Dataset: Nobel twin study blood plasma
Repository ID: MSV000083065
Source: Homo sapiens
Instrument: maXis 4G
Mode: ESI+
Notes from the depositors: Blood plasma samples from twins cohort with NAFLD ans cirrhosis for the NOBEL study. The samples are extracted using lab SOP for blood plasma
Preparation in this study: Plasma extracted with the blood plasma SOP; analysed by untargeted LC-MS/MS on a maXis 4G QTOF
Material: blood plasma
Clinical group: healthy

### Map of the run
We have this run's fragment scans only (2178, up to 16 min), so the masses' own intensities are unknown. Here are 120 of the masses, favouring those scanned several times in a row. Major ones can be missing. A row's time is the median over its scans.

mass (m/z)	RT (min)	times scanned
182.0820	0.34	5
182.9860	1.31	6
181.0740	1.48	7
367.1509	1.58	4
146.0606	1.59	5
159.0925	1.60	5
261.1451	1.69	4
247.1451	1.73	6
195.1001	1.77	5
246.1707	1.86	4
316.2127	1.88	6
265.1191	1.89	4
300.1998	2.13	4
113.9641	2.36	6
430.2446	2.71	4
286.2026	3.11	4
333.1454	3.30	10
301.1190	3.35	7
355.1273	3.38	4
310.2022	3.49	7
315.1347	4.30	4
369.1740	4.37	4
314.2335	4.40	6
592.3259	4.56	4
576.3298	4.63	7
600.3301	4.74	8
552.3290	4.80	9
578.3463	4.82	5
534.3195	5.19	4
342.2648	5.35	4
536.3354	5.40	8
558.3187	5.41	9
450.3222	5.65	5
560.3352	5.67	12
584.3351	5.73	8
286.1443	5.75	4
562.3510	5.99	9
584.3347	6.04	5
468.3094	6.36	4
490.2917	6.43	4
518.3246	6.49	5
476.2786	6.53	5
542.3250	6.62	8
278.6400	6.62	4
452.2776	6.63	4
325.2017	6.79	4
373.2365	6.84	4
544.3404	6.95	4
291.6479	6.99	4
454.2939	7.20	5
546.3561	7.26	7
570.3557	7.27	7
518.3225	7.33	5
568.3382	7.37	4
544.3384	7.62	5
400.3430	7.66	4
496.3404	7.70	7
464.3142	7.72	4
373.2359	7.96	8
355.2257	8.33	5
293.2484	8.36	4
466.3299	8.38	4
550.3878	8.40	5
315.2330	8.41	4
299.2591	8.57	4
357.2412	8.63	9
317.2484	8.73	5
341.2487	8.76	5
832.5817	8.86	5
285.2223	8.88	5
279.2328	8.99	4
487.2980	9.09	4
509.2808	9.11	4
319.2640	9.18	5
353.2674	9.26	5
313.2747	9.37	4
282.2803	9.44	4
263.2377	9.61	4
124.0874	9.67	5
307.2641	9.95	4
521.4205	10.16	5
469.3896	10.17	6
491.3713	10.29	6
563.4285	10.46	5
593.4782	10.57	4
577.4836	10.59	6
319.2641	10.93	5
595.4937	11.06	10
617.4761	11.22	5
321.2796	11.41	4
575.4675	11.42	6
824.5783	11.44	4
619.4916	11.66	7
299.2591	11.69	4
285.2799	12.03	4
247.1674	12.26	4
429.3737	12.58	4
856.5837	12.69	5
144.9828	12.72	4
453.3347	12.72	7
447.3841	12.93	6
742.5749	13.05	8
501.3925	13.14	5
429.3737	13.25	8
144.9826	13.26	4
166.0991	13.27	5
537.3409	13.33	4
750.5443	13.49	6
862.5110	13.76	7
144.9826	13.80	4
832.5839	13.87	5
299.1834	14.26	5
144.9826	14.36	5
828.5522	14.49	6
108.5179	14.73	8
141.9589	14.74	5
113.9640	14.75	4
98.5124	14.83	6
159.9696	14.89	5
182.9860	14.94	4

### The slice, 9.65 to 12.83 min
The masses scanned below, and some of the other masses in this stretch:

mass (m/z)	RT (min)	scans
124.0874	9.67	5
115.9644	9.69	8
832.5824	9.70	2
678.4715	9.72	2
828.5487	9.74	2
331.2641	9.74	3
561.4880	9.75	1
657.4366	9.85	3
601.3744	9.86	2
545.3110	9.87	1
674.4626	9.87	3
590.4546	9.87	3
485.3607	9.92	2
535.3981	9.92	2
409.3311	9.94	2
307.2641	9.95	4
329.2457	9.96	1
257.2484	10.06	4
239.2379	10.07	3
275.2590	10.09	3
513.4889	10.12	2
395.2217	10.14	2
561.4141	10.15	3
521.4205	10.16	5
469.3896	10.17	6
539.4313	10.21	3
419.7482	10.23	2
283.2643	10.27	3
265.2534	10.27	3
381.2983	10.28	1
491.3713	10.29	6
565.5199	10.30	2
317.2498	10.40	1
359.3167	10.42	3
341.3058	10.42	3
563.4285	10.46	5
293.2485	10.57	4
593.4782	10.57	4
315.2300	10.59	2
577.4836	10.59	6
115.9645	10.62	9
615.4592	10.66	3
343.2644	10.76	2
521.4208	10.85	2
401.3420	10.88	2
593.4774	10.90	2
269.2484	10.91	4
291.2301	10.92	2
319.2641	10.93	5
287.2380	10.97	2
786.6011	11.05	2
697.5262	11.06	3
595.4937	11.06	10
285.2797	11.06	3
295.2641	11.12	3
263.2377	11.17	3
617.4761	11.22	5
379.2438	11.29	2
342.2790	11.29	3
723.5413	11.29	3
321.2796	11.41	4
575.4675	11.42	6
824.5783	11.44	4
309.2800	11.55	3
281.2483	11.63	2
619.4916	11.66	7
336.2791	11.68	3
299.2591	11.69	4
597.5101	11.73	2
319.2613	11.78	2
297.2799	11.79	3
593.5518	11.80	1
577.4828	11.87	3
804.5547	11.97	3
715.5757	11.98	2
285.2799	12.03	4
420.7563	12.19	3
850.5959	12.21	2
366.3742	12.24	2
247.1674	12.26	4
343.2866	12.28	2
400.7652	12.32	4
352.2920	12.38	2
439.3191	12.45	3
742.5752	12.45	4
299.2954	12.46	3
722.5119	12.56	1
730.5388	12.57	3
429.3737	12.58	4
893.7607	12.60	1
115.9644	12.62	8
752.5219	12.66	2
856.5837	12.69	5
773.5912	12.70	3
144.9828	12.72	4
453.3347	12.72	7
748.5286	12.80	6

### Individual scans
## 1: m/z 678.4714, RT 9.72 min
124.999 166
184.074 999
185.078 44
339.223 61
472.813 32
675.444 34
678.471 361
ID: Tentative composition C35H69NO9P+.
Peaks: 184.074: C5H15NO4P+ | 124.999: C2H6O4P+

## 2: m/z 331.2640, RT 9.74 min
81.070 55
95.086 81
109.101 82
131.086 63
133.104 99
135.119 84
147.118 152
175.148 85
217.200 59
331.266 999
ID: Ion formula C22H35O2+; adduct and structure open.

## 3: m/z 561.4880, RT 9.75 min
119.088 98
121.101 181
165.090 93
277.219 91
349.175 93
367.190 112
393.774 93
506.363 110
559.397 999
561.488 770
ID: Tentative composition C36H65O4+.

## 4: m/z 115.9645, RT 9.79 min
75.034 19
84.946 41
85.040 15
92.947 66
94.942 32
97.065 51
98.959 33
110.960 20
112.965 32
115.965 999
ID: Reads as inorganic or metal-containing ion. A better scan would help confirm this.

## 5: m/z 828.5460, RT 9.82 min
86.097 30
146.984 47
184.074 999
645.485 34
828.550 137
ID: Tentative composition C46H80NNaO8P+. A better scan would help confirm this.
Peaks: 828.550: C46H80NNaO8P+ (precursor) | 146.984: C4H4O4P+

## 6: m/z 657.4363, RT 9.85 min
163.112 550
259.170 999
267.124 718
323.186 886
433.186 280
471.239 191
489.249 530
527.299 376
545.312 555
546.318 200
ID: [M+H]+ of C39H60O8; best candidate, uncertain: CC(C)(C)c1cc(CCC(=O)OCC(CO)(CO)COC(=O)CCc2cc(C(C)(C)C)c(O)c(C(C)(C)C)c2)cc(C(C)(C)C)c1O. Class: Benzene and substituted derivatives.
Ranked candidates for C39H60O8 [M+H]+: CC(C)(C)c1cc(CCC(=O)OCC(CO)(CO)COC(=O)CCc2cc(C(C)(C)C)c(O)c(C(C)(C)C)c2)cc(C(C)(C)C)c1O, p=0.59 | CC(C)(C)c1cc(CCC(=O)OCC(C)(COC(=O)CCc2cc(C(C)(C)C)c(O)c(C(C)(C)C)c2)C(O)O)cc(C(C)(C)C)c1O, p=0.04 | something else, p=0.37
Peaks: 545.312: C31H45O8+ | 527.299: C31H43O7+ | 489.249: C27H37O8+ | 471.239: C27H35O7+ | 433.186: C23H29O8+ | 323.186: C18H27O5+ | 267.124: C14H19O5+ | 259.170: C17H23O2+ | 163.112: C11H15O+

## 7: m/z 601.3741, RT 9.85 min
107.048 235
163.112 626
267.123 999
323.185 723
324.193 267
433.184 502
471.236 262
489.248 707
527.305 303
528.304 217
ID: Tentative composition C35H53O8+.
Ranked candidates for C35H52O8 [M+H]+: CC(C)(C)c1cc(CCC(=O)OCC(CO)(CO)COC(=O)CCc2cc(C(C)(C)C)c(O)c(C(C)(C)C)c2)ccc1O (in silico), p=0.13 | something else, p=0.87
Peaks: 527.305: C31H43O7+ | 489.248: C27H37O8+ | 471.236: C27H35O7+ | 433.184: C23H29O8+ | 324.193: C18H28O5+• | 323.185: C18H27O5+ | 267.123: C14H19O5+ | 163.112: C11H15O+

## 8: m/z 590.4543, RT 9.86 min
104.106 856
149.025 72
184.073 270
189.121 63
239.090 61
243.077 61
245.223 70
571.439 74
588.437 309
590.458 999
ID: Ion formula C32H65NO6P+; adduct and structure open.

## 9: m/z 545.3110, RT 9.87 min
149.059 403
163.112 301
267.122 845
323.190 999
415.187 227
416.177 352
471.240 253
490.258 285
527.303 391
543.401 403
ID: Tentative composition C31H45O8+.

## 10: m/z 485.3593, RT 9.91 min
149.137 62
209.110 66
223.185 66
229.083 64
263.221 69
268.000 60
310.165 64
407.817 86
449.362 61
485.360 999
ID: Tentative composition C31H49O4+. A better scan would help confirm this.

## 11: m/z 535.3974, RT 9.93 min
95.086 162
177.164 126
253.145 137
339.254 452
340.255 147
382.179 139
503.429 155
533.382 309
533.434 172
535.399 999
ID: Tentative composition C32H55O6+. A better scan would help confirm this.

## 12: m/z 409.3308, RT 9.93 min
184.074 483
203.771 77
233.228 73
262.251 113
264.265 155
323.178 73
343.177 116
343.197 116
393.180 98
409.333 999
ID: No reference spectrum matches. No formula scored well.

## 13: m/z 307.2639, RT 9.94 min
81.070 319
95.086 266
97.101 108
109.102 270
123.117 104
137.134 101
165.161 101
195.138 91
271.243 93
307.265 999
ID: Ion C20H35O2+, likely [M+H]+ of C20H34O2; structure open.
Peaks: 307.265: C20H35O2+ (precursor) | 271.243: C20H31+ | 195.138: C12H19O2+ | 137.134: C10H17+ | 123.117: C9H15+ | 109.102: C8H13+ | 97.101: C7H13+ | 95.086: C7H11+ | 81.070: C6H9+

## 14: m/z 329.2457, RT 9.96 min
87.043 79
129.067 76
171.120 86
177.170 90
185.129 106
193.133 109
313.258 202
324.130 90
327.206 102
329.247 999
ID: Appears at about the same time as scan 13, and together they fit one molecule, C20H34O2, as [M+H]+ there and [M+Na]+ here. Without that clue: Tentative composition C22H33O2+. A better scan would help confirm this.

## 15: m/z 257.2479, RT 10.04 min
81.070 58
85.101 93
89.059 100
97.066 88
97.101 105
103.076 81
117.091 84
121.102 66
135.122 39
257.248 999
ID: Ion formula C16H33O2+; adduct and structure open. Class: Fatty Acyls.
Ranked candidates for C16H32O2 [M+H]+: Methyl pentadecanoate, CCCCCCCCCCCCCCC(=O)OC, p=0.25 | Palmitic acid, CCCCCCCCCCCCCCCC(=O)O, p=0.03 | something else, p=0.72
Peaks: 257.248: C16H33O2+ (precursor) | 121.102: C9H13+ | 117.091: C6H13O2+ | 103.076: C5H11O2+ | 97.101: C7H13+ | 97.066: C6H9O+ | 85.101: C6H13+ | 81.070: C6H9+

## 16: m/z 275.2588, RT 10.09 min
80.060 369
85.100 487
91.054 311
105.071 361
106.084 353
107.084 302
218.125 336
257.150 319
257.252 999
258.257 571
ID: Tentative composition C16H35O3+. A better scan would help confirm this.

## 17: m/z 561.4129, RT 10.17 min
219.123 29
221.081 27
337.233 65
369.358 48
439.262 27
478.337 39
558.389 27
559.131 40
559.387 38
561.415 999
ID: Tentative composition C32H58NaO6+. This ion alone may not settle the call.

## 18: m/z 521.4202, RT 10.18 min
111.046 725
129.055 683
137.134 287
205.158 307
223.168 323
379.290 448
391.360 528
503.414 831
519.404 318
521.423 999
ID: Tentative composition C32H57O5+. A better scan would help confirm this.

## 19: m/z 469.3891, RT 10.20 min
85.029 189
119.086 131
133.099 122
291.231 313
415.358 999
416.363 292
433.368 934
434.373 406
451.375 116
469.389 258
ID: Tentative composition C28H53O5+.
Peaks: 469.389: C28H53O5+ (precursor) | 433.368: C28H49O3+ | 415.358: C28H47O2+ | 119.086: C9H11+ | 85.029: C4H5O2+

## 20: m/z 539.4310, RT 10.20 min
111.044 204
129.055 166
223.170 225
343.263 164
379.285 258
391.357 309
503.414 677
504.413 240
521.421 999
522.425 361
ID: Tentative composition C32H59O6+.
Peaks: 521.421: C32H57O5+ | 503.414: C32H55O4+ | 391.357: C26H47O2+ | 379.285: C23H39O4+ | 223.170: C14H23O2+ | 129.055: C6H9O3+ | 111.044: C6H7O2+

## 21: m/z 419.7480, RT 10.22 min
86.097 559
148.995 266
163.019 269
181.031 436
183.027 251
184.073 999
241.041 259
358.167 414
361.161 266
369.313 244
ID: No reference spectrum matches. No formula scored well. Small ions: 86.097 C5H12N+.

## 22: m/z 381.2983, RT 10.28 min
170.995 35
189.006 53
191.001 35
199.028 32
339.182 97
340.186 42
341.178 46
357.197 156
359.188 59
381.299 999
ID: Ion formula C21H42NaO4+; adduct and structure open. This ion alone may not settle the call.

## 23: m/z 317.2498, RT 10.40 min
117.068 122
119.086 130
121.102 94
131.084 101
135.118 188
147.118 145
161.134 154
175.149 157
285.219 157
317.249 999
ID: Tentative composition C21H33O2+.
Ranked candidates for C21H32O2 [M+H]+: 5beta-pregnan-3,20-dione, CC(=O)C1CCC2C3CCC4CC(=O)CCC4(C)C3CCC12C, p=0.10 | C=C1CCC2C(C)(C=CC=CC)CCCC2(C)C1CC(=O)OC, p=0.05 | C=C1CCC2C3(C)CC3CCC2(C)C1CCC(C)=CC(=O)OC, p=0.03 | something else, p=0.82
Peaks: 317.249: C21H33O2+ (precursor) | 175.149: C13H19+ | 161.134: C12H17+ | 147.118: C11H15+ | 135.118: C10H15+ | 121.102: C9H13+ | 119.086: C9H11+

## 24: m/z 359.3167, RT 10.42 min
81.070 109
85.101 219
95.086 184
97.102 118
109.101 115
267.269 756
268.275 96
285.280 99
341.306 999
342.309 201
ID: Tentative: MG 18:0 (C21H42O4, [M+H]+). The spectrum gives chain length, not branching or attachment site.
Peaks: 341.306: C21H41O3+ | 285.280: C18H37O2+ | 267.269: C18H35O+ | 109.101: C8H13+ | 97.102: C7H13+ | 95.086: C7H11+ | 85.101: C6H13+ | 81.070: C6H9+

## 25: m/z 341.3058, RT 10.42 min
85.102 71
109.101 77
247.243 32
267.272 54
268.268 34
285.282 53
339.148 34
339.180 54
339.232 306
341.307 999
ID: Comes out with scan 24, and the two masses fit one molecule, C21H42O4, as [M+H]+ there and [M+H-H2O]+ here. The ion is then C21H41O3+.

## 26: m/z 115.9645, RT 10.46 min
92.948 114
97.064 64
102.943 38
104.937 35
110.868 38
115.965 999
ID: Reads as inorganic or metal-containing ion. A better scan would help confirm this.

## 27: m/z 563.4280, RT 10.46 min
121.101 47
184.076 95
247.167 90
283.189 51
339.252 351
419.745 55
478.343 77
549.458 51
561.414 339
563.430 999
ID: Tentative composition C32H60NaO6+. A better scan would help confirm this.

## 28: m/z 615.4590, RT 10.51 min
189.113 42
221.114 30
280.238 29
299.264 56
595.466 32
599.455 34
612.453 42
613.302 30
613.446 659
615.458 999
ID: Tentative composition C36H64NaO6+. A better scan would help confirm this.

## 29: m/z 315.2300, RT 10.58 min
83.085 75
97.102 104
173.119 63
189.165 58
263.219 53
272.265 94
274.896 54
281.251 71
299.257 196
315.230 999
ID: Ion formula C19H32NaO2+; adduct and structure open. This ion alone may not settle the call.

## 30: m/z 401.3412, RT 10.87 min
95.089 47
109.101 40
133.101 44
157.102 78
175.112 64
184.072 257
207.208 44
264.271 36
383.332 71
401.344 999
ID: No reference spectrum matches. No formula scored well. Precursor loses H2O to 383.332. Small ions: 157.102 C12H13+, 109.101 C8H13+.

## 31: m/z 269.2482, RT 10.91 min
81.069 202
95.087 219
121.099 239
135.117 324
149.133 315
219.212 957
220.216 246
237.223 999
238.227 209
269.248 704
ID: Ion formula C17H33O2+; adduct and structure open.
Peaks: 269.248: C17H33O2+ (precursor) | 237.223: C16H29O+ | 219.212: C16H27+ | 135.117: C10H15+ | 81.069: C6H9+

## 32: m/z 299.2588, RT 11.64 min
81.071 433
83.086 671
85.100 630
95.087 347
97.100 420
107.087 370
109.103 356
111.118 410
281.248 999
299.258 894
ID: Ion formula C18H35O3+; adduct and structure open. Class: Fatty Acyls.
Ranked candidates for C18H34O3 [M+H]+: FA 18:1+1O, CCCCCCCCC1OC1CCCCCCCC(=O)O, p=0.07 | 10-Oxooctadecanoic acid, CCCCCCCCC(=O)CCCCCCCCC(=O)O, p=0.06 | 12-Oxooctadecanoic acid, CCCCCCC(=O)CCCCCCCCCCC(=O)O, p=0.04 | something else, p=0.83
Peaks: 299.258: C18H35O3+ (precursor) | 281.248: C18H33O2+ | 111.118: C8H15+ | 107.087: C8H11+ | 95.087: C7H11+ | 85.100: C6H13+ | 83.086: C6H11+ | 81.071: C6H9+

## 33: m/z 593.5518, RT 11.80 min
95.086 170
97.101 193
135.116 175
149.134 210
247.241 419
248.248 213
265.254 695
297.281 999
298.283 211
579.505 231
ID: Ion formula C38H73O4+; adduct and structure open. Class: Fatty Acyls.
Peaks: 297.281: C19H37O2+ | 265.254: C18H33O+ | 247.241: C18H31+ | 135.116: C10H15+ | 97.101: C7H13+ | 95.086: C7H11+

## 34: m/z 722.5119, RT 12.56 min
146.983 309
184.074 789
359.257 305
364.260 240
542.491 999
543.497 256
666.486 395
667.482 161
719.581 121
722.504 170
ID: Tentative composition C41H73NO7P+.

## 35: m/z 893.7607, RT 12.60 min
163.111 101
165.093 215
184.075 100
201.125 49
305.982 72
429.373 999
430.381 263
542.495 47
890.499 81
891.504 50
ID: Ion formula C58H101O6+; adduct and structure open.
Peaks: 430.381: C29H50O2+• | 429.373: C29H49O2+ | 163.111: C11H15O+

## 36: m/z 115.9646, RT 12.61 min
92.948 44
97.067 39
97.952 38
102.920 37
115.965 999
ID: Reads as inorganic or metal-containing ion. A better scan would help confirm this.

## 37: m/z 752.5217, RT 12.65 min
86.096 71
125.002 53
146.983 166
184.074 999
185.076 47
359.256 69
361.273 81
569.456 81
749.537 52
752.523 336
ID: Ion C42H75NO8P+, likely [M+H]+ of C42H74NO8P; structure open. A better scan would help confirm this.
Peaks: 752.523: C42H75NO8P+ (precursor) | 361.273: C23H37O3+ | 184.074: C5H15NO4P+ | 86.096: C5H12N+

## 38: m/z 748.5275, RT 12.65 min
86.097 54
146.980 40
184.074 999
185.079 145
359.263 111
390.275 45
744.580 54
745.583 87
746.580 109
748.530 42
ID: Ion C43H75NO7P+, likely [M+H]+ of C43H74NO7P; structure open. Class: Glycerophospholipids.
Peaks: 748.530: C43H75NO7P+ (precursor) | 359.263: C26H33N+• | 184.074: C5H15NO4P+ | 86.097: C5H12N+

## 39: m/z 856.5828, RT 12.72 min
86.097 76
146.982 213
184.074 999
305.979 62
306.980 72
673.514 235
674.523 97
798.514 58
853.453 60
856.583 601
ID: Ion C50H83NO8P+, likely [M+H]+ of C50H82NO8P; structure open. Class: Glycerophospholipids.
Peaks: 856.583: C50H83NO8P+ (precursor) | 798.514: C46H73NO8P+ | 184.074: C5H15NO4P+ | 86.097: C5H12N+

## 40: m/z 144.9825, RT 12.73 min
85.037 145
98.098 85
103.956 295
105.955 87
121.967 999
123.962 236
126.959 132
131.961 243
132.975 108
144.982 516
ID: Reads as inorganic or metal-containing ion.

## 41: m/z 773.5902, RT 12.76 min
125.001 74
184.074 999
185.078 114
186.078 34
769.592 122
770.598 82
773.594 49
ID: Tentative composition C43H83NO8P+.

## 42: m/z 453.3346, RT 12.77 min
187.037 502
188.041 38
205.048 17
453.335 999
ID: Tentative composition C28H46NaO3+.
Ranked candidates for C28H46O3 [M+Na]+: Cc1c(O)cc2c(c1C=O)OC(C)(CCCC(C)CCCC(C)CCCC(C)C)CC2, p=0.11 | Cc1cc(O)c(C=O)c2c1OC(C)(CCCC(C)CCCC(C)CCCC(C)C)CC2, p=0.10 | CC(=O)c1c(O)ccc2c1OC(C)(CCCC(C)CCCC(C)CCCC(C)C)CC2, p=0.06 | CC(=O)c1cc2c(cc1O)OC(C)(CCCC(C)CCCC(C)CCCC(C)C)CC2, p=0.04 | something else, p=0.69
Peaks: 453.335: C28H46NaO3+ (precursor) | 187.037: C9H8NaO3+

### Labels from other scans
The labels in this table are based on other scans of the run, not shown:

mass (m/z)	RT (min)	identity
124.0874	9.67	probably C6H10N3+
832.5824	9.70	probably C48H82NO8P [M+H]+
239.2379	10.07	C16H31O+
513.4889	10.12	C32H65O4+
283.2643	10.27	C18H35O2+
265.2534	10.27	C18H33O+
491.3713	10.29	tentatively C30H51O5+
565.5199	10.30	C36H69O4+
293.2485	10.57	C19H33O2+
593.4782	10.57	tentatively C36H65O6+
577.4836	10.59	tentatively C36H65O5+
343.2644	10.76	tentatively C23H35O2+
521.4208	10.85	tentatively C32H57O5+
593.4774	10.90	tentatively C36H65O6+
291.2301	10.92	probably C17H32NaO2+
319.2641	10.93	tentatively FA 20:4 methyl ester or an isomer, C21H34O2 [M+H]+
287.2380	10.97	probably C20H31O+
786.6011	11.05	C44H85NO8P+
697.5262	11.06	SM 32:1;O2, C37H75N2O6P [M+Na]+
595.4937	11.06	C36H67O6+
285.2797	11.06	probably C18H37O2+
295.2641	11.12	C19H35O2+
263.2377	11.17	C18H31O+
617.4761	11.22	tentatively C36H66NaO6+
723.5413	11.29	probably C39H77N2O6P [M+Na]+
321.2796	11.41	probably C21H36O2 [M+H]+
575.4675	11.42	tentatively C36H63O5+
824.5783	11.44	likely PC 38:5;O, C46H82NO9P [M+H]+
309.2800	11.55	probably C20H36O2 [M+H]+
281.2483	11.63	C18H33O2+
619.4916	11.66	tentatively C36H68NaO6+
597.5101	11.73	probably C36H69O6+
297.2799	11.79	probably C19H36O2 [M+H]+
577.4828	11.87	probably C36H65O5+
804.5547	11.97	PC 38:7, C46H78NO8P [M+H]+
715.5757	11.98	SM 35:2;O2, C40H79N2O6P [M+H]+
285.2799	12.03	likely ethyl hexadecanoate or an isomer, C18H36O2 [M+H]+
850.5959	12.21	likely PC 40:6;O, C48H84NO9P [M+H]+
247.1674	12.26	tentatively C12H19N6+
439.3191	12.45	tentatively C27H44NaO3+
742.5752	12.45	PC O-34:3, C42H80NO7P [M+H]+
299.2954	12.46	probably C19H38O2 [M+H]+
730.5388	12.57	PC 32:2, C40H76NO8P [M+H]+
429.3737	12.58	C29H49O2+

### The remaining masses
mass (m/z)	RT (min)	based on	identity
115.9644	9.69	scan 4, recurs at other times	probably an inorganic or metal-containing ion (perhaps background, or a peak's tail)
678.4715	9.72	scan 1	tentatively C35H69NO9P+
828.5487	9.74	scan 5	tentatively C46H80NNaO8P+
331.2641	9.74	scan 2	probably C22H35O2+
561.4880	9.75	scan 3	tentatively C36H65O4+
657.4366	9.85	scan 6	tentatively CC(C)(C)c1cc(CCC(=O)OCC(CO)(CO)COC(=O)CCc2cc(C(C)(C)C)c(O)c(C(C)(C)C)c2)cc(C(C)(C)C)c1O, C39H60O8 [M+H]+, usually a lab contaminant
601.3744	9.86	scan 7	tentatively C35H53O8+
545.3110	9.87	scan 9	tentatively C31H45O8+
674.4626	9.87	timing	probably [M+NH4]+ of the molecule that gives 657.4366 (C39H60O8), usually a lab contaminant
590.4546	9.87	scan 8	probably C32H65NO6P+
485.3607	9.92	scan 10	tentatively C31H49O4+
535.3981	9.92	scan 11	tentatively C32H55O6+
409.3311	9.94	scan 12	no label
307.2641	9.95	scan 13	probably C20H34O2 [M+H]+
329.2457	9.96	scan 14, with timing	tentatively C22H33O2+, though it may just be [M+Na]+ of the molecule that gives 307.2641 (C20H34O2)
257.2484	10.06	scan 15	C16H33O2+
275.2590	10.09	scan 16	tentatively C16H35O3+
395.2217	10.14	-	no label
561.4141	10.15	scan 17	tentatively C32H58NaO6+
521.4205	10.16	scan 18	tentatively C32H57O5+
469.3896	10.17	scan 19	tentatively C28H53O5+
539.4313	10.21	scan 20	tentatively C32H59O6+
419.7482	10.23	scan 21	no label
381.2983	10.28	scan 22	probably C21H42NaO4+
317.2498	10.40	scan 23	tentatively C21H33O2+
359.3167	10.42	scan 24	tentatively MG 18:0 or an isomer, C21H42O4 [M+H]+
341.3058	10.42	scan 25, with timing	probably [M+H-H2O]+ of the molecule that gives 359.3167 (tentatively MG 18:0 or an isomer)
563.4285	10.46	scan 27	tentatively C32H60NaO6+
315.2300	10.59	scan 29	probably C19H32NaO2+
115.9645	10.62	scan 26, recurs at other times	probably an inorganic or metal-containing ion (perhaps background, or a peak's tail)
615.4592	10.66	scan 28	tentatively C36H64NaO6+
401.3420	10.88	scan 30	no label
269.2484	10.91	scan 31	C17H33O2+
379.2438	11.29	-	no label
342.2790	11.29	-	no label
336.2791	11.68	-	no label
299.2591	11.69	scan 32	C18H35O3+
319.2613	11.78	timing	probably [M+Na]+ of the molecule that gives 297.2799 (C19H36O2)
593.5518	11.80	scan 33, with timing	probably [2M+H]+ of the molecule that gives 297.2799 (C19H36O2)
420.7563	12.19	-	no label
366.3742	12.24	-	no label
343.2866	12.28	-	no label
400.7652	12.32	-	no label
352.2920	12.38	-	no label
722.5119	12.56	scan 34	tentatively C41H73NO7P+
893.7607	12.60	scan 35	C58H101O6+
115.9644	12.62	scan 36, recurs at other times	probably an inorganic or metal-containing ion (perhaps background, or a peak's tail)
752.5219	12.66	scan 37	probably C42H74NO8P [M+H]+
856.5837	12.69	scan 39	probably C50H82NO8P [M+H]+
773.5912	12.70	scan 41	perhaps an isotope peak of C43H83NO8P+
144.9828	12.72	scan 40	probably an inorganic or metal-containing ion
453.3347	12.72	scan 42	tentatively C28H46NaO3+
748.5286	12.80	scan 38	probably C43H74NO7P [M+H]+

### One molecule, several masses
- At 9.85 min, 2 masses probably come from one molecule, tentatively CC(C)(C)c1cc(CCC(=O)OCC(CO)(CO)COC(=O)CCc2cc(C(C)(C)C)c(O)c(C(C)(C)C)c2)cc(C(C)(C)C)c1O (C39H60O8), usually a lab contaminant: 657.4366 [M+H]+ and 674.4626 [M+NH4]+.
- At 10.42 min, 2 masses probably come from one molecule, tentatively MG 18:0 or an isomer (C21H42O4): 359.3167 [M+H]+ and 341.3058 [M+H-H2O]+.
- At 11.79 min, 3 masses probably come from one molecule, C19H36O2: 297.2799 [M+H]+, 319.2613 [M+Na]+ and 593.5518 [2M+H]+.